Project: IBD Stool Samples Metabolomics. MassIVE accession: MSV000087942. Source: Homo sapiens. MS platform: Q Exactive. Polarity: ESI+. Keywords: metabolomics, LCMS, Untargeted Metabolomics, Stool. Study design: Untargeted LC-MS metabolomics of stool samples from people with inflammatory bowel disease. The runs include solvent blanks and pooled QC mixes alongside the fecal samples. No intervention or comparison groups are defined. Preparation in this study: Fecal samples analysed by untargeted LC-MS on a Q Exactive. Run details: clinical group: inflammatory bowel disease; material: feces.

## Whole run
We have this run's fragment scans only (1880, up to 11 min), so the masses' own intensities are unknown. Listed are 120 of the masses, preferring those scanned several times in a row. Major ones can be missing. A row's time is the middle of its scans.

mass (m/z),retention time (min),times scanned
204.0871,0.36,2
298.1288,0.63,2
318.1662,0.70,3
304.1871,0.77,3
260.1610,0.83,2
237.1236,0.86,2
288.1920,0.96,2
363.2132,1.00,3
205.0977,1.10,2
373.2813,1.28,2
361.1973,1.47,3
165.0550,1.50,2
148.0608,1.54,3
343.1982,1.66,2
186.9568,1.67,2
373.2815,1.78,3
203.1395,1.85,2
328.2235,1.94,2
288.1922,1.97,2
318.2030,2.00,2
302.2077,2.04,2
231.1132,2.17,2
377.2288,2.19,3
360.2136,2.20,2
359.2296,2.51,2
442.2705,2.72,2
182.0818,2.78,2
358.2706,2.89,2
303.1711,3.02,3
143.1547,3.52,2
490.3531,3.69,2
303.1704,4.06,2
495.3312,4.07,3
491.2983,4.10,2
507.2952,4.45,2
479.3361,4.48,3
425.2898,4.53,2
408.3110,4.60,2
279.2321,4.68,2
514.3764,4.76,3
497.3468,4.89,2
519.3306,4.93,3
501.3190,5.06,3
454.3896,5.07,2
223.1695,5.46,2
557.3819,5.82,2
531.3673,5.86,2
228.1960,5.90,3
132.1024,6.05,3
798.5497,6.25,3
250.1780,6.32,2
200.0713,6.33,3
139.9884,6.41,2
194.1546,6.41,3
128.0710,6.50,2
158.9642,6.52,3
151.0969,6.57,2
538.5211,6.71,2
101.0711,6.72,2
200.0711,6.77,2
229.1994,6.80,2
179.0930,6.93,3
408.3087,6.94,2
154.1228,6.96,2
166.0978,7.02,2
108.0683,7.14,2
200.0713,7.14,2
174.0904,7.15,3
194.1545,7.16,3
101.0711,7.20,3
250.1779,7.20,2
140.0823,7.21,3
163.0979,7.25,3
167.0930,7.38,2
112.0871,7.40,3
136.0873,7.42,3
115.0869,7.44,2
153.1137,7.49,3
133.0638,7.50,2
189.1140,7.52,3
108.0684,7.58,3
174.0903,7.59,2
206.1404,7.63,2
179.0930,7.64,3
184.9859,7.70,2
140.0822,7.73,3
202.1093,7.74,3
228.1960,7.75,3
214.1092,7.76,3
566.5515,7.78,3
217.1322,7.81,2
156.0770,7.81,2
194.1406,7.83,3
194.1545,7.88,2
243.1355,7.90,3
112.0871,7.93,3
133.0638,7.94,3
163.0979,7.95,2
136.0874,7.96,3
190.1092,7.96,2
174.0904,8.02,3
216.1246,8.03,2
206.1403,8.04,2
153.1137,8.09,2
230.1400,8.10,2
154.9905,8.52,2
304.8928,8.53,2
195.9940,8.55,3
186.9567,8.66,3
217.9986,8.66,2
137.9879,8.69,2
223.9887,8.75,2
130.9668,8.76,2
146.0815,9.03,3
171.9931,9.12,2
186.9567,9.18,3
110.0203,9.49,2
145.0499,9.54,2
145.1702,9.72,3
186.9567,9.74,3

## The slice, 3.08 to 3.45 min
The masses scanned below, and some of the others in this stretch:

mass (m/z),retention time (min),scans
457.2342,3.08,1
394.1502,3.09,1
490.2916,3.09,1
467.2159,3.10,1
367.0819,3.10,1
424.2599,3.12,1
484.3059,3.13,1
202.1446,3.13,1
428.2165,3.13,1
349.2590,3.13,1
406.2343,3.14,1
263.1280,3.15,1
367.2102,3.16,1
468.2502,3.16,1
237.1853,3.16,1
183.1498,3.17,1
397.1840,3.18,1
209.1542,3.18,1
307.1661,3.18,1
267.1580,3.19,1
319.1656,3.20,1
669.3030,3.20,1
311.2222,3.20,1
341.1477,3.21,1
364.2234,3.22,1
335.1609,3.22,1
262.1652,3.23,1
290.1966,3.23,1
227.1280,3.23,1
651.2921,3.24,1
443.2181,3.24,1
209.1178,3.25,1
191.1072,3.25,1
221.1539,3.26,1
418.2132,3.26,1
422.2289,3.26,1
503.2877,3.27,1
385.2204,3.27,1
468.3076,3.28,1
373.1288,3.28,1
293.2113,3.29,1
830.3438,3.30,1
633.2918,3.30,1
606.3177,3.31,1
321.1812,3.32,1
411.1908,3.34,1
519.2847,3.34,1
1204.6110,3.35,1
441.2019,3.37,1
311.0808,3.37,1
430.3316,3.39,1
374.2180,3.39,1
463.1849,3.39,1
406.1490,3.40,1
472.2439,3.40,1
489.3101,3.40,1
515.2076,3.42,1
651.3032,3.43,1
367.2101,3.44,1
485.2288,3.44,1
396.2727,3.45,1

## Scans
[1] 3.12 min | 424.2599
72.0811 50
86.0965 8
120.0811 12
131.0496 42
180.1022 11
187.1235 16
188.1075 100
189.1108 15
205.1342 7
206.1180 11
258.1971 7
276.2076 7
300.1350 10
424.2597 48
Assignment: Likely formula C25H33N3O3 ([M+H]+, ion C25H34N3O3+). Confidence 0.76.
Peak assignments: m/z 72.0811 C4H10N+; m/z 86.0965 C5H12N+; m/z 120.0811 C8H10N+; m/z 131.0496 C9H7O+; m/z 180.1022 C10H14NO2+; m/z 187.1235 C12H15N2+; m/z 188.1075 C12H14NO+; m/z 205.1342 C12H17N2O+; m/z 206.1180 C12H16NO2+; m/z 258.1971 C16H24N3+ (loss of C9H10O3); m/z 276.2076 C16H26N3O+ (loss of C9H8O2); m/z 300.1350 C16H18N3O3+ (loss of C9H16); m/z 424.2597 C25H34N3O3+ (precursor)

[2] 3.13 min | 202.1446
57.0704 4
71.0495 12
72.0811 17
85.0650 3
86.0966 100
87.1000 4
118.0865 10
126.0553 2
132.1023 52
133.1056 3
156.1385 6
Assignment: Likely formula C10H19NO3 ([M+H]+, ion C10H20NO3+). Confidence 0.97. Likely class: Carboxylic acids and derivatives.
Peak assignments: m/z 71.0495 C4H7O+ (loss of C6H13NO2); m/z 72.0811 C4H10N+ (loss of C6H10O3); m/z 86.0966 C5H12N+ (loss of C5H8O3); m/z 118.0865 C5H12NO2+ (loss of C5H8O); m/z 132.1023 C6H14NO2+ (loss of C4H6O); m/z 156.1385 C9H18NO+ (loss of CH2O2)

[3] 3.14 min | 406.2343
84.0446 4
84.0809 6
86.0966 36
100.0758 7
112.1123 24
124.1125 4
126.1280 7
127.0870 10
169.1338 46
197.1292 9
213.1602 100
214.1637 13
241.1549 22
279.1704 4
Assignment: Likely formula C21H31N3O5 ([M+H]+, ion C21H32N3O5+). Confidence 0.96.
Peak assignments: m/z 84.0446 C4H6NO+; m/z 84.0809 C5H10N+; m/z 86.0966 C5H12N+; m/z 100.0758 C5H10NO+; m/z 112.1123 C7H14N+; m/z 126.1280 C8H16N+; m/z 127.0870 C6H11N2O+; m/z 169.1338 C9H17N2O+; m/z 197.1292 C10H17N2O2+; m/z 213.1602 C11H21N2O2+ (loss of C10H11NO3); m/z 241.1549 C12H21N2O3+ (loss of C9H11NO2); m/z 279.1704 C15H23N2O3+ (loss of C6H9NO2)

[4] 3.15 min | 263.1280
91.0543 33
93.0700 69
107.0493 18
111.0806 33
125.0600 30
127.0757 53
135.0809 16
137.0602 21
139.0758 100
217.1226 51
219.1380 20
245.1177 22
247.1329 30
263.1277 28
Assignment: Composition C15H19O4+; not identified further. Confidence 1.00.
Peak assignments: m/z 91.0543 C7H7+ (loss of C8H12O4); m/z 93.0700 C7H9+ (loss of C8H10O4); m/z 107.0493 C7H7O+ (loss of C8H12O3); m/z 111.0806 C7H11O+ (loss of C8H8O3); m/z 125.0600 C7H9O2+ (loss of C8H10O2); m/z 127.0757 C7H11O2+ (loss of C8H8O2); m/z 135.0809 C9H11O+ (loss of C6H8O3); m/z 137.0602 C8H9O2+ (loss of C7H10O2); m/z 139.0758 C8H11O2+ (loss of C7H8O2); m/z 217.1226 C14H17O2+ (loss of CH2O2); m/z 219.1380 C14H19O2+ (loss of CO2); m/z 245.1177 C15H17O3+ (loss of H2O); m/z 263.1277 C15H19O4+ (precursor)

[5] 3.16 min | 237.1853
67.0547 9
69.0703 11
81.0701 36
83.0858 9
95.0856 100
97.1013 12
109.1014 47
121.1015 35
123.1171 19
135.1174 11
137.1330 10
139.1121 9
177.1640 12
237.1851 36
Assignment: Likely formula C15H24O2 ([M+H]+, ion C15H25O2+). Confidence 0.87.
Peak assignments: m/z 67.0547 C5H7+ (loss of C10H18O2); m/z 69.0703 C5H9+ (loss of C10H16O2); m/z 81.0701 C6H9+ (loss of C9H16O2); m/z 83.0858 C6H11+ (loss of C9H14O2); m/z 95.0856 C7H11+ (loss of C8H14O2); m/z 97.1013 C7H13+ (loss of C8H12O2); m/z 109.1014 C8H13+ (loss of C7H12O2); m/z 121.1015 C9H13+ (loss of C6H12O2); m/z 123.1171 C9H15+ (loss of C6H10O2); m/z 135.1174 C10H15+ (loss of C5H10O2); m/z 137.1330 C10H17+ (loss of C5H8O2); m/z 139.1121 C9H15O+ (loss of C6H10O); m/z 177.1640 C13H21+ (loss of C2H4O2); m/z 237.1851 C15H25O2+ (precursor)

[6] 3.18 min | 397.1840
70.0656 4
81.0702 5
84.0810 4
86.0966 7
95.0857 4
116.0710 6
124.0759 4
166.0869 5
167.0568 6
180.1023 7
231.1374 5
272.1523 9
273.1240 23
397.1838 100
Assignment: Small ions: 167.0568 C6H7N4O2+, 166.0869 C9H12NO2+, 124.0759 C7H10NO+, 116.0710 C5H10NO2+, 95.0857 C7H11+, 86.0966 C5H12N+, 84.0810 C5H10N+, 81.0702 C6H9+, 70.0656 C4H8N+.

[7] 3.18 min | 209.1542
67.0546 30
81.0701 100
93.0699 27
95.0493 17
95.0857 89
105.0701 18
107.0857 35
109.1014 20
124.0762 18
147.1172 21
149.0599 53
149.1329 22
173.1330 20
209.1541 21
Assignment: Composition C13H21O2+; not identified further. Confidence 1.00.
Peak assignments: m/z 67.0546 C5H7+ (loss of C8H14O2); m/z 81.0701 C6H9+ (loss of C7H12O2); m/z 93.0699 C7H9+ (loss of C6H12O2); m/z 95.0493 C6H7O+ (loss of C7H14O); m/z 95.0857 C7H11+ (loss of C6H10O2); m/z 105.0701 C8H9+ (loss of C5H12O2); m/z 107.0857 C8H11+ (loss of C5H10O2); m/z 109.1014 C8H13+ (loss of C5H8O2); m/z 147.1172 C11H15+ (loss of C2H6O2); m/z 149.1329 C11H17+ (loss of C2H4O2); m/z 173.1330 C13H17+ (loss of 2 H2O); m/z 209.1541 C13H21O2+ (precursor)

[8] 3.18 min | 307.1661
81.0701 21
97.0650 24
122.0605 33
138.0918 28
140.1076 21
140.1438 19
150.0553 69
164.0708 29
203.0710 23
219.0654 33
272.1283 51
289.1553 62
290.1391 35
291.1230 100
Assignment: Composition C16H23N2O4+; not identified further. A better scan would help confirm this. Confidence 0.93.
Peak assignments: m/z 81.0701 C6H9+; m/z 97.0650 C6H9O+; m/z 122.0605 C7H8NO+ (loss of C9H15NO3); m/z 138.0918 C8H12NO+ (loss of C8H11NO3); m/z 140.1076 C8H14NO+ (loss of C8H9NO3); m/z 140.1438 C9H18N+ (loss of C7H5NO4); m/z 150.0553 C8H8NO2+ (loss of C8H15NO2); m/z 164.0708 C9H10NO2+ (loss of C7H13NO2); m/z 203.0710 C12H11O3+ (loss of C4H12N2O); m/z 219.0654 C12H11O4+ (loss of C4H12N2); m/z 272.1283 C16H18NO3+ (loss of H2O + NH3); m/z 289.1553 C16H21N2O3+ (loss of H2O); m/z 290.1391 C16H20NO4+ (loss of NH3)

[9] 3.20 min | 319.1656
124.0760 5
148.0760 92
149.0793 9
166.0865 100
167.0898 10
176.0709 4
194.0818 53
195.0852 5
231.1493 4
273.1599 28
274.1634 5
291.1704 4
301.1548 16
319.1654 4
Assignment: Composition C17H23N2O4+; not identified further. Confidence 1.00.
Peak assignments: m/z 124.0760 C7H10NO+ (loss of C10H13NO3); m/z 148.0760 C9H10NO+ (loss of C8H13NO3); m/z 166.0865 C9H12NO2+ (loss of C8H11NO2); m/z 194.0818 C10H12NO3+ (loss of C7H11NO); m/z 273.1599 C16H21N2O2+ (loss of CH2O2); m/z 301.1548 C17H21N2O3+ (loss of H2O); m/z 319.1654 C17H23N2O4+ (precursor)

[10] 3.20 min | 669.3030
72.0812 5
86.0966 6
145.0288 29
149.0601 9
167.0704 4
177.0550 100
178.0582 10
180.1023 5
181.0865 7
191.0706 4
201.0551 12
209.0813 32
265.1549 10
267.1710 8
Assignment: Best ion formula, uncertain: C35H45N2O11+. Confidence 0.78.
Peak assignments: m/z 72.0812 C4H10N+; m/z 86.0966 C5H12N+; m/z 145.0288 C9H5O2+; m/z 149.0601 C9H9O2+; m/z 167.0704 C9H11O3+; m/z 177.0550 C10H9O3+; m/z 180.1023 C10H14NO2+; m/z 181.0865 C10H13O3+; m/z 191.0706 C11H11O3+; m/z 201.0551 C12H9O3+; m/z 209.0813 C11H13O4+; m/z 265.1549 C14H21N2O3+; m/z 267.1710 C14H23N2O3+

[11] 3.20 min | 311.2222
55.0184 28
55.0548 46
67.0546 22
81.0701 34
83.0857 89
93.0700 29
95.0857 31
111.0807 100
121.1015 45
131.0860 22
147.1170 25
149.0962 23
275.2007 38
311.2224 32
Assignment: Composition C18H31O4+; not identified further. Confidence 0.99.
Peak assignments: m/z 55.0184 C3H3O+; m/z 55.0548 C4H7+; m/z 67.0546 C5H7+; m/z 81.0701 C6H9+; m/z 83.0857 C6H11+; m/z 93.0700 C7H9+; m/z 95.0857 C7H11+; m/z 111.0807 C7H11O+; m/z 121.1015 C9H13+ (loss of C9H18O4); m/z 131.0860 C10H11+; m/z 147.1170 C11H15+ (loss of C7H16O4); m/z 149.0962 C10H13O+ (loss of C8H18O3); m/z 275.2007 C18H27O2+ (loss of 2 H2O); m/z 311.2224 C18H31O4+ (precursor)

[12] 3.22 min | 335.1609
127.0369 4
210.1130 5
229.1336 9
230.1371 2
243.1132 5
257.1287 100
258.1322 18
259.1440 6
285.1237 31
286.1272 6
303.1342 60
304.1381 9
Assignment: Likely formula C17H22N2O5 ([M+H]+, ion C17H23N2O5+). Confidence 0.99.
Peak assignments: m/z 210.1130 C11H16NO3+ (loss of C6H7NO2); m/z 229.1336 C14H17N2O+ (loss of C3H6O4); m/z 243.1132 C14H15N2O2+ (loss of C3H8O3); m/z 257.1287 C15H17N2O2+ (loss of C2H6O3); m/z 259.1440 C15H19N2O2+ (loss of C2H4O3); m/z 285.1237 C16H17N2O3+; m/z 303.1342 C16H19N2O4+ (loss of CH4O)

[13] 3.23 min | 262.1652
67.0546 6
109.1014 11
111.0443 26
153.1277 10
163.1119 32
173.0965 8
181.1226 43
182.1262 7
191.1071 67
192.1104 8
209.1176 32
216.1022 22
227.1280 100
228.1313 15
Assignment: Likely formula C12H20O5 ([M+NH4]+, ion C12H24NO5+). Confidence 0.99.
Peak assignments: m/z 67.0546 C5H7+ (loss of C7H17NO5); m/z 109.1014 C8H13+ (loss of C4H11NO5); m/z 111.0443 C6H7O2+; m/z 153.1277 C10H17O+ (loss of C2H7NO4); m/z 163.1119 C11H15O+; m/z 173.0965 C12H13O+; m/z 181.1226 C11H17O2+; m/z 191.1071 C12H15O2+; m/z 209.1176 C12H17O3+ (loss of 2 H2O + NH3); m/z 227.1280 C12H19O4+ (loss of H2O + NH3)

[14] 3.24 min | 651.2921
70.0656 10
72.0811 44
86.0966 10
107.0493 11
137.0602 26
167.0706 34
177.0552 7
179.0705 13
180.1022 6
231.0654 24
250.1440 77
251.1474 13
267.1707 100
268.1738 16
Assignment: Best ion formula, uncertain: C35H43N2O10+. Confidence 0.69.
Peak assignments: m/z 70.0656 C4H8N+; m/z 72.0811 C4H10N+; m/z 86.0966 C5H12N+; m/z 107.0493 C7H7O+; m/z 137.0602 C8H9O2+; m/z 167.0706 C9H11O3+; m/z 177.0552 C10H9O3+; m/z 179.0705 C10H11O3+; m/z 180.1022 C10H14NO2+; m/z 231.0654 C13H11O4+; m/z 250.1440 C14H20NO3+; m/z 267.1707 C14H23N2O3+

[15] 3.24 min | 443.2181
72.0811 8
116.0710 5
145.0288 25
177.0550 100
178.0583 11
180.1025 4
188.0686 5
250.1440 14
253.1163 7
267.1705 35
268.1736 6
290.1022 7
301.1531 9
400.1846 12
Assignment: Composition C24H31N2O6+; not identified further. Confidence 0.98. Likely class: Cinnamic acids and derivatives.
Peak assignments: m/z 72.0811 C4H10N+; m/z 116.0710 C5H10NO2+; m/z 145.0288 C9H5O2+; m/z 177.0550 C10H9O3+; m/z 180.1025 C10H14NO2+; m/z 250.1440 C14H20NO3+ (loss of C10H11NO3); m/z 267.1705 C14H23N2O3+ (loss of C10H8O3); m/z 290.1022 C15H16NO5+ (loss of C9H15NO)

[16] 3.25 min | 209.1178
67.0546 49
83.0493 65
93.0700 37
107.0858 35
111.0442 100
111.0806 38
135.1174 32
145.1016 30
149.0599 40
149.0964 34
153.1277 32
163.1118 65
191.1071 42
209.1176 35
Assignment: Elutes with scan 13, and the two masses fit one molecule, C12H20O5, as [M+NH4]+ there and [M+H-2H2O]+ here. So this ion is probably C12H17O3+.
Peak assignments: m/z 67.0546 C5H7+ (loss of C7H10O3); m/z 83.0493 C5H7O+ (loss of C7H10O2); m/z 93.0700 C7H9+ (loss of C5H8O3); m/z 107.0858 C8H11+ (loss of C4H6O3); m/z 111.0442 C6H7O2+ (loss of C6H10O); m/z 111.0806 C7H11O+ (loss of C5H6O2); m/z 135.1174 C10H15+ (loss of C2H2O3); m/z 145.1016 C11H13+ (loss of CH2O2 + H2O); m/z 149.0599 C9H9O2+ (loss of C3H8O); m/z 149.0964 C10H13O+ (loss of C2H4O2); m/z 153.1277 C10H17O+ (loss of C2O2); m/z 163.1118 C11H15O+ (loss of CH2O2); m/z 191.1071 C12H15O2+ (loss of H2O); m/z 209.1176 C12H17O3+ (precursor)

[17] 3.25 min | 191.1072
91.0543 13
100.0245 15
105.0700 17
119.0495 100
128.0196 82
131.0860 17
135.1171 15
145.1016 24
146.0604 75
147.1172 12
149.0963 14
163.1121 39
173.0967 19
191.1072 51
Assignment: Composition C12H15O2+; not identified further. Confidence 0.98.
Peak assignments: m/z 91.0543 C7H7+ (loss of C5H8O2); m/z 105.0700 C8H9+ (loss of C4H6O2); m/z 119.0495 C8H7O+ (loss of C4H8O); m/z 131.0860 C10H11+ (loss of C2H4O2); m/z 135.1171 C10H15+ (loss of C2O2); m/z 145.1016 C11H13+ (loss of CH2O2); m/z 147.1172 C11H15+ (loss of CO2); m/z 149.0963 C10H13O+ (loss of C2H2O); m/z 163.1121 C11H15O+ (loss of CO); m/z 173.0967 C12H13O+ (loss of H2O); m/z 191.1072 C12H15O2+ (precursor)

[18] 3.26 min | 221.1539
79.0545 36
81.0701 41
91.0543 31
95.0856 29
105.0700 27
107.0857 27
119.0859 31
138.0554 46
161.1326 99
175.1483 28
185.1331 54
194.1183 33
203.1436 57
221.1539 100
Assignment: Composition C14H21O2+; not identified further. Confidence 0.99.
Peak assignments: m/z 79.0545 C6H7+ (loss of C8H14O2); m/z 81.0701 C6H9+ (loss of C8H12O2); m/z 91.0543 C7H7+ (loss of C7H14O2); m/z 95.0856 C7H11+ (loss of C7H10O2); m/z 105.0700 C8H9+ (loss of C6H12O2); m/z 107.0857 C8H11+ (loss of C6H10O2); m/z 119.0859 C9H11+ (loss of C5H10O2); m/z 161.1326 C12H17+ (loss of C2H4O2); m/z 175.1483 C13H19+ (loss of CH2O2); m/z 185.1331 C14H17+ (loss of 2 H2O); m/z 203.1436 C14H19O+ (loss of H2O); m/z 221.1539 C14H21O2+ (precursor)

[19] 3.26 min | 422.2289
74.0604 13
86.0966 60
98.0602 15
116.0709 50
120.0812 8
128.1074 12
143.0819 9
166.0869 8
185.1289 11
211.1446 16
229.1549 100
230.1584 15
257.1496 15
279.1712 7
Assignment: Likely formula C21H31N3O6 ([M+H]+, ion C21H32N3O6+). Confidence 0.93. Likely class: Carboxylic acids and derivatives.
Peak assignments: m/z 74.0604 C3H8NO+; m/z 86.0966 C5H12N+; m/z 98.0602 C5H8NO+; m/z 116.0709 C5H10NO2+; m/z 120.0812 C8H10N+; m/z 128.1074 C7H14NO+; m/z 143.0819 C6H11N2O2+; m/z 166.0869 C9H12NO2+; m/z 185.1289 C9H17N2O2+; m/z 211.1446 C11H19N2O2+; m/z 229.1549 C11H21N2O3+ (loss of C10H11NO3); m/z 257.1496 C12H21N2O4+ (loss of C9H11NO2); m/z 279.1712 C15H23N2O3+ (loss of C6H9NO3)

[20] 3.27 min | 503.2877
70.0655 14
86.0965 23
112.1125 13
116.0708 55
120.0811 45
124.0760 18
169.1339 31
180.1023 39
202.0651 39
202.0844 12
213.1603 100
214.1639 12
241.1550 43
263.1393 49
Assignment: Likely formula C26H38N4O6 ([M+H]+, ion C26H39N4O6+). Confidence 0.90.
Peak assignments: m/z 70.0655 C4H8N+; m/z 86.0965 C5H12N+; m/z 112.1125 C7H14N+; m/z 116.0708 C5H10NO2+; m/z 120.0811 C8H10N+; m/z 124.0760 C7H10NO+; m/z 169.1339 C9H17N2O+; m/z 180.1023 C10H14NO2+; m/z 202.0651 C15H8N+; m/z 213.1603 C11H21N2O2+; m/z 241.1550 C12H21N2O3+; m/z 263.1393 C14H19N2O3+

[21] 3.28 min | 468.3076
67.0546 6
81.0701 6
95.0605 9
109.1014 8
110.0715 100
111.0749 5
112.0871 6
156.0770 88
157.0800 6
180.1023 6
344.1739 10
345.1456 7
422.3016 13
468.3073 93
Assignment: Likely formula C24H41N3O6 ([M+H]+, ion C24H42N3O6+). Confidence 0.93.
Peak assignments: m/z 67.0546 C5H7+; m/z 81.0701 C6H9+; m/z 95.0605 C5H7N2+; m/z 109.1014 C8H13+; m/z 110.0715 C5H8N3+; m/z 112.0871 C5H10N3+; m/z 156.0770 C6H10N3O2+; m/z 180.1023 C10H14NO2+; m/z 422.3016 C23H40N3O4+ (loss of CH2O2); m/z 468.3073 C24H42N3O6+ (precursor)

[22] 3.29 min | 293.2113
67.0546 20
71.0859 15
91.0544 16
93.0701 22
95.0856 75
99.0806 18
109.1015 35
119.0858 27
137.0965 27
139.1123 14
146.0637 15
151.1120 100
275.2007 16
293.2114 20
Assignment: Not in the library, but it fragments like FA 18:3;O offset by -2.0157 = -H2. So [M+H]+ of C18H28O3. Treat the relationship as a lead only.
Peak assignments: m/z 67.0546 C5H7+; m/z 71.0859 C5H11+; m/z 91.0544 C7H7+; m/z 93.0701 C7H9+; m/z 95.0856 C7H11+ (loss of C11H18O3); m/z 99.0806 C6H11O+ (loss of C12H18O2); m/z 109.1015 C8H13+ (loss of C10H16O3); m/z 119.0858 C9H11+ (loss of C9H18O3); m/z 137.0965 C9H13O+ (loss of C9H16O2); m/z 151.1120 C10H15O+ (loss of C8H14O2); m/z 275.2007 C18H27O2+ (loss of H2O); m/z 293.2114 C18H29O3+ (precursor)

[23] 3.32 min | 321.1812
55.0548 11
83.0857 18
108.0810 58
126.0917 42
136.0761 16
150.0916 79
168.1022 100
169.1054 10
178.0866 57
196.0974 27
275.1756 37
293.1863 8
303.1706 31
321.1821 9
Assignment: Likely formula C17H24N2O4 ([M+H]+, ion C17H25N2O4+). Confidence 0.92.
Peak assignments: m/z 55.0548 C4H7+; m/z 83.0857 C6H11+; m/z 108.0810 C7H10N+; m/z 126.0917 C7H12NO+ (loss of C10H13NO3); m/z 136.0761 C8H10NO+ (loss of C9H15NO3); m/z 150.0916 C9H12NO+ (loss of C8H13NO3); m/z 168.1022 C9H14NO2+ (loss of C8H11NO2); m/z 178.0866 C10H12NO2+ (loss of C7H13NO2); m/z 196.0974 C10H14NO3+ (loss of C7H11NO); m/z 275.1756 C16H23N2O2+ (loss of CH2O2); m/z 293.1863 C16H25N2O3+ (loss of CO); m/z 303.1706 C17H23N2O3+ (loss of H2O); m/z 321.1821 C17H25N2O4+ (precursor)

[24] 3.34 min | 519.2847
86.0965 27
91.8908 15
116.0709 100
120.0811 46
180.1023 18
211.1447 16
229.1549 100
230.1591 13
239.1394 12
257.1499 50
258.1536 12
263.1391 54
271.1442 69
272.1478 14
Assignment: Small ions: 120.0811 C8H10N+, 116.0709 C5H10NO2+, 86.0965 C5H12N+.

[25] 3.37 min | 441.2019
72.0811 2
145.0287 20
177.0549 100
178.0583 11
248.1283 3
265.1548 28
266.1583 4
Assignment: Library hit: Diferuloyl putrescine; C24H28N2O6; [M+H]+; c1(O)ccc(C=CC(=O)NCCCCNC(=O)C=Cc2ccc(O)c(OC)c2)cc1OC. Regioisomers cannot be ruled out by MS2. Belongs to Phenols.
Peak assignments: m/z 145.0287 C9H5O2+; m/z 177.0549 C10H9O3+ feruloyl acylium; m/z 248.1283 C14H18NO3+ from *CCCCNC(=O)C=Cc1ccc(O)c(OC)c1; m/z 265.1548 C14H21N2O3+ from *NCCCCNC(=O)C=Cc1ccc(O)c(OC)c1

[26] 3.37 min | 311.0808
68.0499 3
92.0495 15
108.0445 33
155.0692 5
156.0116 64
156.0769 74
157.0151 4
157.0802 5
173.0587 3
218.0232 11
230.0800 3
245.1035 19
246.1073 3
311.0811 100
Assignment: C12H14N4O4S, seen as [M+H]+. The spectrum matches Sulfadimethoxine, O(C)c1cc(NS(=O)(=O)c2ccc(N)cc2)nc(OC)n1 (MSI level 2). Alternative with the same formula: Sulfadoxine (COc1ncnc(NS(=O)(=O)c2ccc(N)cc2)c1OC). Compound class: Benzenoids / Benzene and substituted derivatives.
Peak assignments: m/z 92.0495 C6H6N+; m/z 108.0445 C6H6NO+; m/z 156.0116 C6H6NO2S+ (loss of C6H9N3O2); m/z 156.0769 C6H10N3O2+ (loss of C6H5NO2S); m/z 218.0232 C6H8N3O4S+ (loss of C6H7N); m/z 245.1035 C12H13N4O2+ (loss of H2O2S); m/z 311.0811 C12H15N4O4S+ (precursor)

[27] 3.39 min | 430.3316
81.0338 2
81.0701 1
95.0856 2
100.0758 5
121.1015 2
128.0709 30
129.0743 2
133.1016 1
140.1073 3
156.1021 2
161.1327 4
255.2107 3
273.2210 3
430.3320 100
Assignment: Composition C27H44NO3+; not identified further. Confidence 1.00.
Peak assignments: m/z 81.0338 C5H5O+; m/z 81.0701 C6H9+; m/z 95.0856 C7H11+; m/z 100.0758 C5H10NO+; m/z 121.1015 C9H13+; m/z 128.0709 C6H10NO2+; m/z 133.1016 C10H13+; m/z 140.1073 C8H14NO+; m/z 156.1021 C8H14NO2+; m/z 161.1327 C12H17+; m/z 255.2107 C19H27+ (loss of C8H17NO3); m/z 273.2210 C19H29O+ (loss of C8H15NO2); m/z 430.3320 C27H44NO3+ (precursor)

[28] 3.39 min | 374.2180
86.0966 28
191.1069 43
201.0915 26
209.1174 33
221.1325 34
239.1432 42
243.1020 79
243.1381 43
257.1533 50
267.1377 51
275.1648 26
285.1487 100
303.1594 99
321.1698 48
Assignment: Best ion formula, uncertain: C18H32NO7+. Confidence 0.77.
Peak assignments: m/z 86.0966 C5H12N+; m/z 191.1069 C12H15O2+; m/z 201.0915 C13H13O2+; m/z 209.1174 C12H17O3+ (loss of C6H15NO4); m/z 239.1432 C17H19O+; m/z 243.1020 C15H15O3+; m/z 243.1381 C16H19O2+; m/z 257.1533 C17H21O2+; m/z 275.1648 C17H23O3+; m/z 285.1487 C18H21O3+; m/z 303.1594 C18H23O4+; m/z 321.1698 C18H25O5+ (loss of 2 H2O + NH3)

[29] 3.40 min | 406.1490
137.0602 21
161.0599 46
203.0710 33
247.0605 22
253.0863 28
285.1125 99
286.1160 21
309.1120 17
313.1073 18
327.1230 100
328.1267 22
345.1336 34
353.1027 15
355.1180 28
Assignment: Likely formula C20H20O8 ([M+NH4]+, ion C20H24NO8+). Confidence 0.97.
Peak assignments: m/z 137.0602 C8H9O2+; m/z 161.0599 C10H9O2+; m/z 203.0710 C12H11O3+; m/z 247.0605 C13H11O5+ (loss of C7H13NO3); m/z 253.0863 C16H13O3+ (loss of C4H11NO5); m/z 285.1125 C17H17O4+ (loss of C3H7NO4); m/z 309.1120 C19H17O4+; m/z 313.1073 C18H17O5+ (loss of C2H7NO3); m/z 327.1230 C19H19O5+ (loss of CH5NO3); m/z 345.1336 C19H21O6+ (loss of CH3NO2); m/z 353.1027 C20H17O6+ (loss of 2 H2O + NH3)
Possible structures for C20H20O8 [M+NH4]+ (probability): 12% COc1cc(C2Oc3c(OC)cc(CCC(=O)O)cc3C2C(=O)O)ccc1O (in silico); 4% COc1cc(C2OC(O)C3C(c4ccc(O)c(OC)c4)OC(=O)C23)ccc1O; 4% COc1cc(C2c3cc(O)c(OC)cc3C(CC(=O)O)C2C(=O)O)ccc1O; 80% none of these

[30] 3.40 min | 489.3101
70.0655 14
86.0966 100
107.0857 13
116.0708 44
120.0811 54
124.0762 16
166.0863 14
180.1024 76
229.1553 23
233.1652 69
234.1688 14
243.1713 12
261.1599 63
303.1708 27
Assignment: Likely formula C26H40N4O5 ([M+H]+, ion C26H41N4O5+). Confidence 0.92. Likely class: Polypeptides.
Peak assignments: m/z 70.0655 C4H8N+; m/z 86.0966 C5H12N+; m/z 107.0857 C8H11+; m/z 116.0708 C5H10NO2+; m/z 120.0811 C8H10N+; m/z 124.0762 C7H10NO+; m/z 166.0863 C9H12NO2+; m/z 180.1024 C10H14NO2+; m/z 229.1553 C11H21N2O3+; m/z 233.1652 C14H21N2O+; m/z 243.1713 C12H23N2O3+; m/z 261.1599 C15H21N2O2+; m/z 303.1708 C17H23N2O3+ (loss of C9H18N2O2)
Possible structures for C26H40N4O5 [M+H]+ (probability): 9% CCC(C)C(N)C(=O)NC(Cc1ccccc1)C(=O)NC(C(=O)N1CCCC1C(=O)O)C(C)CC (in silico); 3% CCC(C)C(N)C(=O)NC(Cc1ccccc1)C(=O)NC(CC(C)C)C(=O)N1CCCC1C(=O)O (in silico); 3% CCC(C)C(NC(=O)C(Cc1ccccc1)NC(=O)C(N)CC(C)C)C(=O)N1CCCC1C(=O)O (in silico); 85% none of these

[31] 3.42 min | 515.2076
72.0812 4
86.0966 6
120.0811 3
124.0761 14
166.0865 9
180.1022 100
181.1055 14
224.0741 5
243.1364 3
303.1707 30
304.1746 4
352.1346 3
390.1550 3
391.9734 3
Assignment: Small ions: 124.0761 C7H10NO+, 86.0966 C5H12N+.

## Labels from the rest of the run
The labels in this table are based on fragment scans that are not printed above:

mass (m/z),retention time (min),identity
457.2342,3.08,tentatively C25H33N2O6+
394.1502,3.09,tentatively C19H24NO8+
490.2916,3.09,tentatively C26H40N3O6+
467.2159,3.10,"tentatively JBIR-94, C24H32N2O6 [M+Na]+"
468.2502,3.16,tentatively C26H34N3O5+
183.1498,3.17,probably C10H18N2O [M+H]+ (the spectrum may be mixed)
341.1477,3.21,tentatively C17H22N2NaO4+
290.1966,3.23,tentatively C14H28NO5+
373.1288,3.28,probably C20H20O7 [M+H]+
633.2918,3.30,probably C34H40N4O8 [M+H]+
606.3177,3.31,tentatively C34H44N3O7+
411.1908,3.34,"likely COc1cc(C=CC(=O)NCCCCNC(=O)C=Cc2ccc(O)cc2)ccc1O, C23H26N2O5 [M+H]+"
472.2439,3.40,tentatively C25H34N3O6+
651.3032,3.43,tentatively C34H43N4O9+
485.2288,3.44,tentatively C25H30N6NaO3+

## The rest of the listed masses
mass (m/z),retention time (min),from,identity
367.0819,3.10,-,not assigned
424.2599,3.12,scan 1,probably C25H33N3O3 [M+H]+
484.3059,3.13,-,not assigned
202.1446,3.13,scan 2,probably C10H19NO3 [M+H]+
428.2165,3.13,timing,probably [M+Na]+ of the molecule that gives 406.2343 (C21H31N3O5)
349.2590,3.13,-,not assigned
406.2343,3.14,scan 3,probably C21H31N3O5 [M+H]+
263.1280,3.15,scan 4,C15H19O4+
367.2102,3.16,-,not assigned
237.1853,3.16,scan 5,probably C15H24O2 [M+H]+
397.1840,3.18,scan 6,not assigned
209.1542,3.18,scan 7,C13H21O2+
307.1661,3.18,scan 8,probably C16H23N2O4+
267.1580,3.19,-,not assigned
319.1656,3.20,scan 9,C17H23N2O4+
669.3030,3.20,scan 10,tentatively C35H45N2O11+
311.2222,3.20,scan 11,C18H31O4+
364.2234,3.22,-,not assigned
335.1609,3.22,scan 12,probably C17H22N2O5 [M+H]+
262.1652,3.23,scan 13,probably C12H20O5 [M+NH4]+
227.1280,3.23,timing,probably [M+H-H2O]+ of the molecule that gives 262.1652 (C12H20O5)
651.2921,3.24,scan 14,tentatively C35H43N2O10+
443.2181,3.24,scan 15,C24H31N2O6+
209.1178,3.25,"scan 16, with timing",probably [M+H-2H2O]+ of the molecule that gives 262.1652 (C12H20O5)
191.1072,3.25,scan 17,C12H15O2+
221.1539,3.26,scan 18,C14H21O2+
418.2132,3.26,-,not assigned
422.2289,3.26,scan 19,probably C21H31N3O6 [M+H]+
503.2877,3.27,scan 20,probably C26H38N4O6 [M+H]+
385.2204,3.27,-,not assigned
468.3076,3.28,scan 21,probably C24H41N3O6 [M+H]+
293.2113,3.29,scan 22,probably C18H28O3 [M+H]+
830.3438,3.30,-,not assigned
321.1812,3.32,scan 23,probably C17H24N2O4 [M+H]+
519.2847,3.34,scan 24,not assigned
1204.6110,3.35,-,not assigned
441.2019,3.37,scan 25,"putatively Diferuloyl putrescine, C24H28N2O6 [M+H]+"
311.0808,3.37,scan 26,"putatively Sulfadimethoxine or an isomer, C12H14N4O4S [M+H]+, often an added standard"
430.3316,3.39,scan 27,C27H44NO3+
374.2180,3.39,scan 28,tentatively C18H32NO7+
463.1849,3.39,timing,probably [M+Na]+ of the molecule that gives 441.2019 (putatively Diferuloyl putrescine)
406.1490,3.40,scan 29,probably C20H20O8 [M+NH4]+
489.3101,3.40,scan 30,probably C26H40N4O5 [M+H]+
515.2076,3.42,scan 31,not assigned
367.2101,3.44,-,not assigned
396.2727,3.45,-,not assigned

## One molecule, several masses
- At 3.14 min, 2 masses probably come from one molecule, C21H31N3O5: 406.2343 [M+H]+ and 428.2165 [M+Na]+.
- At 3.23 min, 3 masses probably come from one molecule, C12H20O5: 262.1652 [M+NH4]+, 227.1280 [M+H-H2O]+ and 209.1178 [M+H-2H2O]+.
- At 3.37 min, 2 masses probably come from one molecule, putatively Diferuloyl putrescine (C24H28N2O6): 441.2019 [M+H]+ and 463.1849 [M+Na]+.